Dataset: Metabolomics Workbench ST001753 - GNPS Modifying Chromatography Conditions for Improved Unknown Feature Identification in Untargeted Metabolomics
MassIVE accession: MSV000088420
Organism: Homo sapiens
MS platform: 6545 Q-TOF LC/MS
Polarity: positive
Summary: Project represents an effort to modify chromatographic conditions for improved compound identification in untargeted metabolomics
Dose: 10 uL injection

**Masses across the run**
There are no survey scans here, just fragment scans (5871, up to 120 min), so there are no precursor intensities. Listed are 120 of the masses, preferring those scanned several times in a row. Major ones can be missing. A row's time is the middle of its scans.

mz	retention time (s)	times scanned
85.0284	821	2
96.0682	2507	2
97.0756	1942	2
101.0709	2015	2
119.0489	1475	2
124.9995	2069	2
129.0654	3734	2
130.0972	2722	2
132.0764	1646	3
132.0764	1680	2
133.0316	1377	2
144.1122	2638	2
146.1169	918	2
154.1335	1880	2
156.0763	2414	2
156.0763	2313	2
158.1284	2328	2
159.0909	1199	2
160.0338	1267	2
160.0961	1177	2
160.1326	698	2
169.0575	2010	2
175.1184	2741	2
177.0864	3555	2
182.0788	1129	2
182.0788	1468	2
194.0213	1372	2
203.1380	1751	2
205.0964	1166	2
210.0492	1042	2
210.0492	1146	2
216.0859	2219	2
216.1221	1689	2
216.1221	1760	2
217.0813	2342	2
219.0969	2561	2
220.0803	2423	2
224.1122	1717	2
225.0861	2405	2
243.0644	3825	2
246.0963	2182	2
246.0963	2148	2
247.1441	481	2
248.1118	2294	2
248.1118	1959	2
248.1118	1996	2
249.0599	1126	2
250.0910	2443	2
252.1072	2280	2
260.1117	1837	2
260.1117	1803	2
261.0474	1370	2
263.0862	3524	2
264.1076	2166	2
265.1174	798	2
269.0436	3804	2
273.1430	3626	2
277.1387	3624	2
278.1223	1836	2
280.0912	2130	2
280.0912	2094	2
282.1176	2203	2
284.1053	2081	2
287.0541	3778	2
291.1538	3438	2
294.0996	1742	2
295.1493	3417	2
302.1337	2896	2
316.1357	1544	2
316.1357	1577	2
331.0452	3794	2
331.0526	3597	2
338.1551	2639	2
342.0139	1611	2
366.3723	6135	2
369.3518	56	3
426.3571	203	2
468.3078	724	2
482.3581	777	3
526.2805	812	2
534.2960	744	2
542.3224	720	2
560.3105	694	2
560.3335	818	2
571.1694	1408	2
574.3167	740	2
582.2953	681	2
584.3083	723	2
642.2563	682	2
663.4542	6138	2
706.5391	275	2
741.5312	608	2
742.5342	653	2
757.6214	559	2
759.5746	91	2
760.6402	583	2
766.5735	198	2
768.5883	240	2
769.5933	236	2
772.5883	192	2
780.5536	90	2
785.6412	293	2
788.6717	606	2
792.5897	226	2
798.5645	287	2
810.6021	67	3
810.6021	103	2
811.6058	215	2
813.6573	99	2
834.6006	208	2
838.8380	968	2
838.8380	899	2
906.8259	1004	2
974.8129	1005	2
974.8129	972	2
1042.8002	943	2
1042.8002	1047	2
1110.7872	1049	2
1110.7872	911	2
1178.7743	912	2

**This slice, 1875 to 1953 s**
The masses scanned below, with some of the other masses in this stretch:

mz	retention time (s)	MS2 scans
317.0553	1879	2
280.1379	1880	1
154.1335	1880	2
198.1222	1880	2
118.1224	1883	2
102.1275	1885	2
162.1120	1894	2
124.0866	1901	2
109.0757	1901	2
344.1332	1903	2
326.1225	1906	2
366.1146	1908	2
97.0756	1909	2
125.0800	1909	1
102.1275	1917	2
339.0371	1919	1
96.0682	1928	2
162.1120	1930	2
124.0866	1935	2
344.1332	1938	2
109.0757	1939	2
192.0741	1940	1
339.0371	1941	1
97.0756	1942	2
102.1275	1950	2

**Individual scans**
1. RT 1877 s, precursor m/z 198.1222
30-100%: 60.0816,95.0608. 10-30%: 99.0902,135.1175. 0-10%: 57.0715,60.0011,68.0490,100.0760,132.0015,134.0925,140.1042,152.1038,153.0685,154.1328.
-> Tentatively Hercynine, C[N+](C)(C)C(Cc1cnc[nH]1)C(=O)[O-] (C9H15N3O2, [M+H]+). Estimated probability 0.65. Likely class: Carboxylic acids and derivatives. This scan alone may not settle the call.
Chance of each structure for C9H15N3O2 [M+H]+:
  Hercynine, C[N+](C)(C)C(Cc1cnc[nH]1)C(=O)[O-] 0.65
  not listed 0.35
Annotated peaks:
  m/z 60.0816 C3H10N+ (C6H6N2O2 lost)
  m/z 95.0608 C5H7N2+ (C4H9NO2 lost)
  m/z 100.0760 C5H10NO+ (C4H6N2O lost)
  m/z 134.0925 C4H12N3O2+ (C5H4 lost)
  m/z 154.1328 C8H16N3+ (CO2 lost)

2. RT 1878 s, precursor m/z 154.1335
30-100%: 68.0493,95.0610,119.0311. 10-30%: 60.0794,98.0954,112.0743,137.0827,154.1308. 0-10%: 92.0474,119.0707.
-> C8H16N3+; most likely C8H15N3 as [M+H]+. No structure assigned. Estimated probability 0.96.
Chance of each structure:
  2-(1H-imidazol-5-yl)ethyl-trimethylazanium, C[N+](C)(C)CCc1cnc[nH]1 as [M]+ 0.06
  2-(4-propan-2-yl-1H-imidazol-5-yl)ethanamine, CC(C)c1nc[nH]c1CCN as [M+H]+ 0.04
  not listed 0.90
Annotated peaks:
  m/z 68.0493 C4H6N+ (C4H10N2 lost)
  m/z 95.0610 C5H7N2+ (C3H9N lost)
  m/z 98.0954 C6H12N+ (C2H4N2 lost)

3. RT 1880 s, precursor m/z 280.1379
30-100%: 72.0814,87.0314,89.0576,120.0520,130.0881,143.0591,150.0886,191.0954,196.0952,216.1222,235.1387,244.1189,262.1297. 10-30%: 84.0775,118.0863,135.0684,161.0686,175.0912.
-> C11H22NO7+; most likely C11H21NO7 as [M+H]+. No structure assigned. Estimated probability 0.86.
Chance of each structure for C11H21NO7 [M+H]+:
  CC(C)C(NCC(=O)C(O)C(O)C(O)CO)C(=O)O 0.31
  N-(1-Deoxy-1-fructosyl)valine, CC(C)C(NCC1(O)OC(CO)C(O)C1O)C(=O)O 0.08
  N-(1-deoxy-fructopyranos-1-yl)-valine betaine, CC(C)C(NCC1(O)OCC(O)C(O)C1O)C(=O)O 0.07
  not listed 0.54
Annotated peaks:
  m/z 72.0814 C4H10N+
  m/z 118.0863 C5H12NO2+ (C6H10O5 lost)
  m/z 135.0684 C8H9NO+•
  m/z 216.1222 C10H18NO4+ (CH2O2 + H2O lost)
  m/z 244.1189 C11H18NO5+ (2 H2O lost)
  m/z 262.1297 C11H20NO6+ (H2O lost)

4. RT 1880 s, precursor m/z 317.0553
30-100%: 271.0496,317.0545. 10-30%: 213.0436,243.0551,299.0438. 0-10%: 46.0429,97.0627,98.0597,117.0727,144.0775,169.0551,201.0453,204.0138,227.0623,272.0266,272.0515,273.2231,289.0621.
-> Precursor loses H2O to 299.0438, CH2O2 to 271.0496, C2H2O3 to 243.0551. Tentative formulas, best first: C10H13N4O6S+ 0.17. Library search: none.

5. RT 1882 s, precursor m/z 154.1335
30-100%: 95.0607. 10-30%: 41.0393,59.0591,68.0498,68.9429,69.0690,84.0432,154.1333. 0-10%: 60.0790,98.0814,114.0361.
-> Ion formula C8H16N3+; adduct and structure open. May be an in-source fragment. Estimated probability 0.98.
Annotated peaks:
  m/z 41.0393 C3H5+ (C5H11N3 lost)
  m/z 68.0498 C4H6N+ (C4H10N2 lost)
  m/z 69.0690 C5H9+ (C3H7N3 lost)
  m/z 95.0607 C5H7N2+ (C3H9N lost)
  m/z 154.1333 C8H16N3+ (precursor)

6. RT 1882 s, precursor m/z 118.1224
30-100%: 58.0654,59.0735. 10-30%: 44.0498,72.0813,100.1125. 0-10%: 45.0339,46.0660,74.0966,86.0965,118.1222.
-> Likely N,N-Diethylethanolamine, CCN(CC)CCO (C6H15NO, [M+H]+). Estimated probability 0.80. Likely class: Organonitrogen compounds.
Chance of each structure for C6H15NO [M+H]+:
  N,N-Diethylethanolamine, CCN(CC)CCO 0.80
  not listed 0.20
Annotated peaks:
  m/z 44.0498 C2H6N+ (C4H10O lost)
  m/z 45.0339 C2H5O+ (C4H11N lost)
  m/z 58.0654 C3H8N+ (C3H8O lost)
  m/z 72.0813 C4H10N+ (C2H6O lost)
  m/z 86.0965 C5H12N+ (CH4O lost)
  m/z 100.1125 C6H14N+ (H2O lost)
  m/z 118.1222 C6H16NO+ (precursor)

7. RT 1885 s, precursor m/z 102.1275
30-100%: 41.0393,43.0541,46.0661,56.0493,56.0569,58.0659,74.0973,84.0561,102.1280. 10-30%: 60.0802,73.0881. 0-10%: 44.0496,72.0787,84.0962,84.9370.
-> C6H16N+; most likely C6H15N as [M+H]+. No structure assigned. Estimated probability 0.91. Likely class: Organonitrogen compounds.
Chance of each structure for C6H15N [M+H]+:
  hexylamine, CCCCCCN 0.15
  Dipropylamine, CCCNCCC 0.04
  not listed 0.81
Annotated peaks:
  m/z 41.0393 C3H5+
  m/z 43.0541 C3H7+ (C3H9N lost)
  m/z 44.0496 C2H6N+ (C4H10 lost)
  m/z 46.0661 C2H8N+ (C4H8 lost)
  m/z 58.0659 C3H8N+ (C3H8 lost)
  m/z 60.0802 C3H10N+ (C3H6 lost)
  m/z 74.0973 C4H12N+ (C2H4 lost)
  m/z 102.1280 C6H16N+ (precursor)

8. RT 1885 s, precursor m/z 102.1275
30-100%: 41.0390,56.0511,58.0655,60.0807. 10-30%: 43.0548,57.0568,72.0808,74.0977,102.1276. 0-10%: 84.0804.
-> C6H16N+; most likely C6H15N as [M+H]+. No structure assigned. Estimated probability 0.94. Likely class: Organonitrogen compounds.
Chance of each structure for C6H15N [M+H]+:
  Triethylamine, CCN(CC)CC 0.27
  Dipropylamine, CCCNCCC 0.04
  hexylamine, CCCCCCN 0.04
  not listed 0.65
Annotated peaks:
  m/z 41.0390 C3H5+
  m/z 43.0548 C3H7+ (C3H9N lost)
  m/z 58.0655 C3H8N+ (C3H8 lost)
  m/z 60.0807 C3H10N+ (C3H6 lost)
  m/z 72.0808 C4H10N+ (C2H6 lost)
  m/z 102.1276 C6H16N+ (precursor)

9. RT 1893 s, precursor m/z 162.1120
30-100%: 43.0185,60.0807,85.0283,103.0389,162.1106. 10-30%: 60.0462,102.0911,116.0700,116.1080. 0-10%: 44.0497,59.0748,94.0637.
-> Putatively Carnitine (C7H16NO3, [M]+): OC(CC(=O)O)C[N+](C)(C)C. Belongs to Organonitrogen compounds.
Annotated peaks:
  m/z 43.0185 C2H3O+ (C5H13NO2 lost)
  m/z 44.0497 C2H6N+ (C5H10O3 lost)
  m/z 60.0807 C3H10N+ protonated trimethylamine
  m/z 85.0283 C4H5O2+ acylcarnitine marker
  m/z 102.0911 C5H12NO+ (C2H4O2 lost)
  m/z 103.0389 C4H7O3+ (piece *CC(O)CC(=O)O)
  m/z 162.1106 C7H16NO3+ (precursor)

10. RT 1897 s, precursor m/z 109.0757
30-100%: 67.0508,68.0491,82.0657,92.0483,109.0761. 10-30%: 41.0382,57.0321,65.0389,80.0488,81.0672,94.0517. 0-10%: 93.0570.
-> Ion formula C6H9N2+; adduct and structure open. Estimated probability 1.00.
Annotated peaks:
  m/z 41.0382 C3H5+ (C3H4N2 lost)
  m/z 65.0389 C5H5+ (CH4N2 lost)
  m/z 68.0491 C4H6N+ (C2H3N lost)
  m/z 80.0488 C5H6N+ (CH3N lost)
  m/z 82.0657 C5H8N+ (HCN lost)
  m/z 92.0483 C6H6N+ (NH3 lost)
  m/z 94.0517 C5H6N2+•
  m/z 109.0761 C6H9N2+ (precursor)

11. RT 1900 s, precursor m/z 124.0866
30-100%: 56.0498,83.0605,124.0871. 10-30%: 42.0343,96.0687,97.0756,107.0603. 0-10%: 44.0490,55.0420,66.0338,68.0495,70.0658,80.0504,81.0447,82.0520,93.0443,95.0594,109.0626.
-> Ion formula C6H10N3+; adduct and structure open. Estimated probability 1.00.
Annotated peaks:
  m/z 42.0343 C2H4N+ (C4H6N2 lost)
  m/z 56.0498 C3H6N+ (C3H4N2 lost)
  m/z 68.0495 C4H6N+ (C2H4N2 lost)
  m/z 83.0605 C4H7N2+ (C2H3N lost)
  m/z 95.0594 C5H7N2+ (CH3N lost)
  m/z 97.0756 C5H9N2+ (HCN lost)
  m/z 107.0603 C6H7N2+ (NH3 lost)
  m/z 124.0871 C6H10N3+ (precursor)

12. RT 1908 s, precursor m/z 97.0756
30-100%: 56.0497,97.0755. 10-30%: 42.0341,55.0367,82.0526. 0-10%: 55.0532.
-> Ion formula C5H9N2+; adduct and structure open. Estimated probability 1.00.
Annotated peaks:
  m/z 42.0341 C2H4N+ (C3H5N lost)
  m/z 55.0532 C4H7+ (CH2N2 lost)
  m/z 56.0497 C3H6N+ (C2H3N lost)
  m/z 97.0755 C5H9N2+ (precursor)

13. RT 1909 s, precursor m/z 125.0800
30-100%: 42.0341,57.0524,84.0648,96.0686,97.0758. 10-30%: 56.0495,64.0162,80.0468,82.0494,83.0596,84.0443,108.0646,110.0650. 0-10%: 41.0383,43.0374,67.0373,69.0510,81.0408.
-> Fragments with one fitting formula: 97.0758 C5H9N2+, 56.0495 C3H6N+, 42.0341 C2H4N+. No formula scored well. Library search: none.

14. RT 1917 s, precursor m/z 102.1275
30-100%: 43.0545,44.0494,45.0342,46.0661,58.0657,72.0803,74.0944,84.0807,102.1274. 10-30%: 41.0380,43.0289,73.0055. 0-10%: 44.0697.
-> Ion formula C6H16N+; adduct and structure open. Estimated probability 1.00. Likely class: Organonitrogen compounds.
Annotated peaks:
  m/z 41.0380 C3H5+
  m/z 43.0545 C3H7+ (C3H9N lost)
  m/z 44.0494 C2H6N+ (C4H10 lost)
  m/z 46.0661 C2H8N+ (C4H8 lost)
  m/z 58.0657 C3H8N+ (C3H8 lost)
  m/z 72.0803 C4H10N+ (C2H6 lost)
  m/z 102.1274 C6H16N+ (precursor)

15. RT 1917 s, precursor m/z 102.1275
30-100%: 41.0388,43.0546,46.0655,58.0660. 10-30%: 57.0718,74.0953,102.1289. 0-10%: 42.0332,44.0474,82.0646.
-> Ion formula C6H16N+; adduct and structure open. Estimated probability 1.00. Likely class: Organonitrogen compounds.
Annotated peaks:
  m/z 41.0388 C3H5+
  m/z 43.0546 C3H7+ (C3H9N lost)
  m/z 46.0655 C2H8N+ (C4H8 lost)
  m/z 58.0660 C3H8N+ (C3H8 lost)
  m/z 74.0953 C4H12N+ (C2H4 lost)

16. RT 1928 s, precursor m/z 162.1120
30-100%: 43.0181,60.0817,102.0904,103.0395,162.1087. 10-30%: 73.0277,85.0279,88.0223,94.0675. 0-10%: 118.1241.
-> Putatively Carnitine (C7H16NO3, [M]+): C[N+](C)(C)CC(O)CC(=O)O. Class: Organic nitrogen compounds > Organonitrogen compounds.
Annotated peaks:
  m/z 43.0181 C2H3O+ (C5H13NO2 lost)
  m/z 60.0817 C3H10N+ protonated trimethylamine
  m/z 85.0279 C4H5O2+ acylcarnitine marker
  m/z 102.0904 C5H12NO+ (C2H4O2 lost)
  m/z 103.0395 C4H7O3+ (piece *CC(O)CC(=O)O)

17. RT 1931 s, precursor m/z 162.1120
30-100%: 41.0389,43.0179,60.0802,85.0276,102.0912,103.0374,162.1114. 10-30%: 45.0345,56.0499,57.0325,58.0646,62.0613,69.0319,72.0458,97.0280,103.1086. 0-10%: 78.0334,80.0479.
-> Ion formula C7H16NO3+; adduct and structure open. Estimated probability 1.00. Likely class: Organonitrogen compounds.
Annotated peaks:
  m/z 41.0389 C3H5+ (C4H11NO3 lost)
  m/z 43.0179 C2H3O+ (C5H13NO2 lost)
  m/z 45.0345 C2H5O+ (C5H11NO2 lost)
  m/z 56.0499 C3H6N+ (C4H10O3 lost)
  m/z 57.0325 C3H5O+ (C4H11NO2 lost)
  m/z 58.0646 C3H8N+ (C4H8O3 lost)
  m/z 60.0802 C3H10N+ (C4H6O3 lost)
  m/z 78.0334 C5H4N+
  m/z 85.0276 C4H5O2+
  m/z 102.0912 C5H12NO+ (C2H4O2 lost)
  m/z 162.1114 C7H16NO3+ (precursor)

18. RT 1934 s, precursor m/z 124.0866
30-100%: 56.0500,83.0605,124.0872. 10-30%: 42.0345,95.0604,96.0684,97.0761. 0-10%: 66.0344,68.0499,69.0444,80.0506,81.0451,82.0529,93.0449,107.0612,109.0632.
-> Ion formula C6H10N3+; adduct and structure open. May be an in-source fragment. Estimated probability 1.00.
Annotated peaks:
  m/z 42.0345 C2H4N+ (C4H6N2 lost)
  m/z 56.0500 C3H6N+ (C3H4N2 lost)
  m/z 66.0344 C4H4N+ (C2H6N2 lost)
  m/z 81.0451 C4H5N2+ (C2H5N lost)
  m/z 83.0605 C4H7N2+ (C2H3N lost)
  m/z 93.0449 C5H5N2+ (CH5N lost)
  m/z 95.0604 C5H7N2+ (CH3N lost)
  m/z 97.0761 C5H9N2+ (HCN lost)
  m/z 107.0612 C6H7N2+ (NH3 lost)
  m/z 124.0872 C6H10N3+ (precursor)

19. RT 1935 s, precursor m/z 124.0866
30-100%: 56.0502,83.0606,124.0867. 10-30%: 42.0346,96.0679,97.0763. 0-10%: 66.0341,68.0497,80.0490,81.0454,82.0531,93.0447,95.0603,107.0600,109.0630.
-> Ion formula C6H10N3+; adduct and structure open. Estimated probability 1.00.
Annotated peaks:
  m/z 42.0346 C2H4N+ (C4H6N2 lost)
  m/z 56.0502 C3H6N+ (C3H4N2 lost)
  m/z 66.0341 C4H4N+ (C2H6N2 lost)
  m/z 68.0497 C4H6N+ (C2H4N2 lost)
  m/z 81.0454 C4H5N2+ (C2H5N lost)
  m/z 83.0606 C4H7N2+ (C2H3N lost)
  m/z 93.0447 C5H5N2+ (CH5N lost)
  m/z 95.0603 C5H7N2+ (CH3N lost)
  m/z 97.0763 C5H9N2+ (HCN lost)
  m/z 107.0600 C6H7N2+ (NH3 lost)
  m/z 124.0867 C6H10N3+ (precursor)

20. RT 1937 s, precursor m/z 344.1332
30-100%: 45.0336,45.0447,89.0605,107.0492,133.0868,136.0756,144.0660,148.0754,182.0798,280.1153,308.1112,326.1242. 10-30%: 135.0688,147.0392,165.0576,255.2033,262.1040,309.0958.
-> Tentatively N-Fructosyl tyrosine, O=C(O)C(Cc1ccc(O)cc1)NCC1(O)OC(CO)C(O)C1O or a related isomer (C15H21NO8, [M+H]+). Estimated probability 0.54. Likely class: Carboxylic acids and derivatives.
Chance of each structure for C15H21NO8 [M+H]+:
  N-Fructosyl tyrosine, O=C(O)C(Cc1ccc(O)cc1)NCC1(O)OC(CO)C(O)C1O 0.06
  N-(1-deoxy-fructopyranos-1-yl)-tyrosine betaine, O=C(O)C(Cc1ccc(O)cc1)NCC1(O)OCC(O)C(O)C1O 0.04
  not listed 0.90
Annotated peaks:
  m/z 45.0336 C2H5O+
  m/z 89.0605 C4H9O2+
  m/z 107.0492 C7H7O+
  m/z 133.0868 C6H13O3+
  m/z 135.0688 C8H9NO+•
  m/z 136.0756 C8H10NO+
  m/z 144.0660 C6H10NO3+
  m/z 148.0754 C9H10NO+ (C6H12O7 lost)
  m/z 165.0576 C12H7N+•
  m/z 182.0798 C9H12NO3+ (C6H10O5 lost)
  m/z 308.1112 C15H18NO6+ (2 H2O lost)
  m/z 309.0958 C15H17O7+ (H2O + NH3 lost)
  m/z 326.1242 C15H20NO7+ (H2O lost)

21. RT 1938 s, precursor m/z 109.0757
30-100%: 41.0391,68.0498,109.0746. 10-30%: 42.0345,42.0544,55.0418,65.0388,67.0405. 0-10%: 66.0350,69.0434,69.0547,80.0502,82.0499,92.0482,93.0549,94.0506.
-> Ion formula C6H9N2+; adduct and structure open. Estimated probability 1.00.
Annotated peaks:
  m/z 41.0391 C3H5+ (C3H4N2 lost)
  m/z 42.0345 C2H4N+ (C4H5N lost)
  m/z 65.0388 C5H5+ (CH4N2 lost)
  m/z 68.0498 C4H6N+ (C2H3N lost)
  m/z 80.0502 C5H6N+ (CH3N lost)

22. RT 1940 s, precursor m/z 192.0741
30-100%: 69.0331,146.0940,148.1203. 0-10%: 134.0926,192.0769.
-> Ion formula C7H11N3NaO2+; adduct and structure open. Another ion of the same compound would help confirm this. Much of the strong signal is not assigned to this ion.

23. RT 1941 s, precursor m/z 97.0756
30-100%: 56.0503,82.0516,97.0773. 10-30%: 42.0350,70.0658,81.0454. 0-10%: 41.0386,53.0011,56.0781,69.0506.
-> Ion formula C5H9N2+; adduct and structure open. Estimated probability 1.00. Likely class: Azoles.
Annotated peaks:
  m/z 41.0386 C3H5+ (C2H4N2 lost)
  m/z 56.0503 C3H6N+ (C2H3N lost)
  m/z 70.0658 C4H8N+ (HCN lost)
  m/z 81.0454 C4H5N2+ (CH4 lost)

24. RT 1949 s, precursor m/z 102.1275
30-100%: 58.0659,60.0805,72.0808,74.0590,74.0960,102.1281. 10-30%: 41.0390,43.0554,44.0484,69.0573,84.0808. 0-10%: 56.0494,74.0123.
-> C6H16N+; most likely C6H15N as [M+H]+. No structure assigned. Estimated probability 0.98. Likely class: Organonitrogen compounds.
Chance of each structure for C6H15N [M+H]+:
  hexylamine, CCCCCCN 0.41
  not listed 0.59
Annotated peaks:
  m/z 41.0390 C3H5+
  m/z 44.0484 C2H6N+ (C4H10 lost)
  m/z 58.0659 C3H8N+ (C3H8 lost)
  m/z 60.0805 C3H10N+ (C3H6 lost)
  m/z 72.0808 C4H10N+ (C2H6 lost)
  m/z 74.0960 C4H12N+ (C2H4 lost)
  m/z 102.1281 C6H16N+ (precursor)

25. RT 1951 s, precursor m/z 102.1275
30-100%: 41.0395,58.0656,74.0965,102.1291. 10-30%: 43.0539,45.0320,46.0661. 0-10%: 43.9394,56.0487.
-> C6H16N+; most likely C6H15N as [M+H]+. No structure assigned. Estimated probability 0.93. Likely class: Organonitrogen compounds.
Chance of each structure for C6H15N [M+H]+:
  Triethylamine, CCN(CC)CC 0.45
  not listed 0.55
Annotated peaks:
  m/z 41.0395 C3H5+
  m/z 43.0539 C3H7+ (C3H9N lost)
  m/z 46.0661 C2H8N+ (C4H8 lost)
  m/z 58.0656 C3H8N+ (C3H8 lost)
  m/z 74.0965 C4H12N+ (C2H4 lost)

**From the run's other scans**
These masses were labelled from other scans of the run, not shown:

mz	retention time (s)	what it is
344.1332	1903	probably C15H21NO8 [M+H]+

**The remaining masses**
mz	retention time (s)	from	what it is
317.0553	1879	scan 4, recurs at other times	unlabelled (perhaps background, or a peak's tail)
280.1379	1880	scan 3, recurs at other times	probably C11H21NO7 [M+H]+ (perhaps background, or a peak's tail)
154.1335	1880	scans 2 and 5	probably C8H15N3 [M+H]+
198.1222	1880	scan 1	tentatively Hercynine, C9H15N3O2 [M+H]+
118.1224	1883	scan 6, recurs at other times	likely N,N-Diethylethanolamine, C6H15NO [M+H]+, usually a lab contaminant (perhaps background, or a peak's tail)
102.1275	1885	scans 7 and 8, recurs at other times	probably C6H15N [M+H]+ (perhaps background, or a peak's tail)
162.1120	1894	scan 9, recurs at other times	putatively Carnitine, C7H16NO3 [M]+ (perhaps background, or a peak's tail)
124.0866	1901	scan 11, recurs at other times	C6H10N3+ (perhaps background, or a peak's tail)
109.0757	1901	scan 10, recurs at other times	C6H9N2+ (perhaps background, or a peak's tail)
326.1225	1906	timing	probably [M+H-H2O]+ of the molecule that gives 344.1332 (C15H21NO8)
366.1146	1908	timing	probably [M+Na]+ of the molecule that gives 344.1332 (C15H21NO8)
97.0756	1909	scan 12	C5H9N2+
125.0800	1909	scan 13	unlabelled
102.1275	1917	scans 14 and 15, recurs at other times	C6H16N+ (perhaps background, or a peak's tail)
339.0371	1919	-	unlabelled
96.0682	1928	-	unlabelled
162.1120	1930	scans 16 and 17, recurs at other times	putatively Carnitine, C7H16NO3 [M]+ (perhaps background, or a peak's tail)
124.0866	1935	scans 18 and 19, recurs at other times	C6H10N3+ (perhaps background, or a peak's tail)
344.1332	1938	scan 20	tentatively N-Fructosyl tyrosine or an isomer, C15H21NO8 [M+H]+
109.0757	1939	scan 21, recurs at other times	C6H9N2+ (perhaps background, or a peak's tail)
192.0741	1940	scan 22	probably C7H11N3NaO2+ (the spectrum may be mixed)
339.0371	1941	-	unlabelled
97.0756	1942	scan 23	C5H9N2+
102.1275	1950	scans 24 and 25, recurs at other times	probably C6H15N [M+H]+ (perhaps background, or a peak's tail)

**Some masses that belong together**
- At 1903 s, 3 masses probably come from one molecule, C15H21NO8: 344.1332 [M+H]+, 366.1146 [M+Na]+ and 326.1225 [M+H-H2O]+.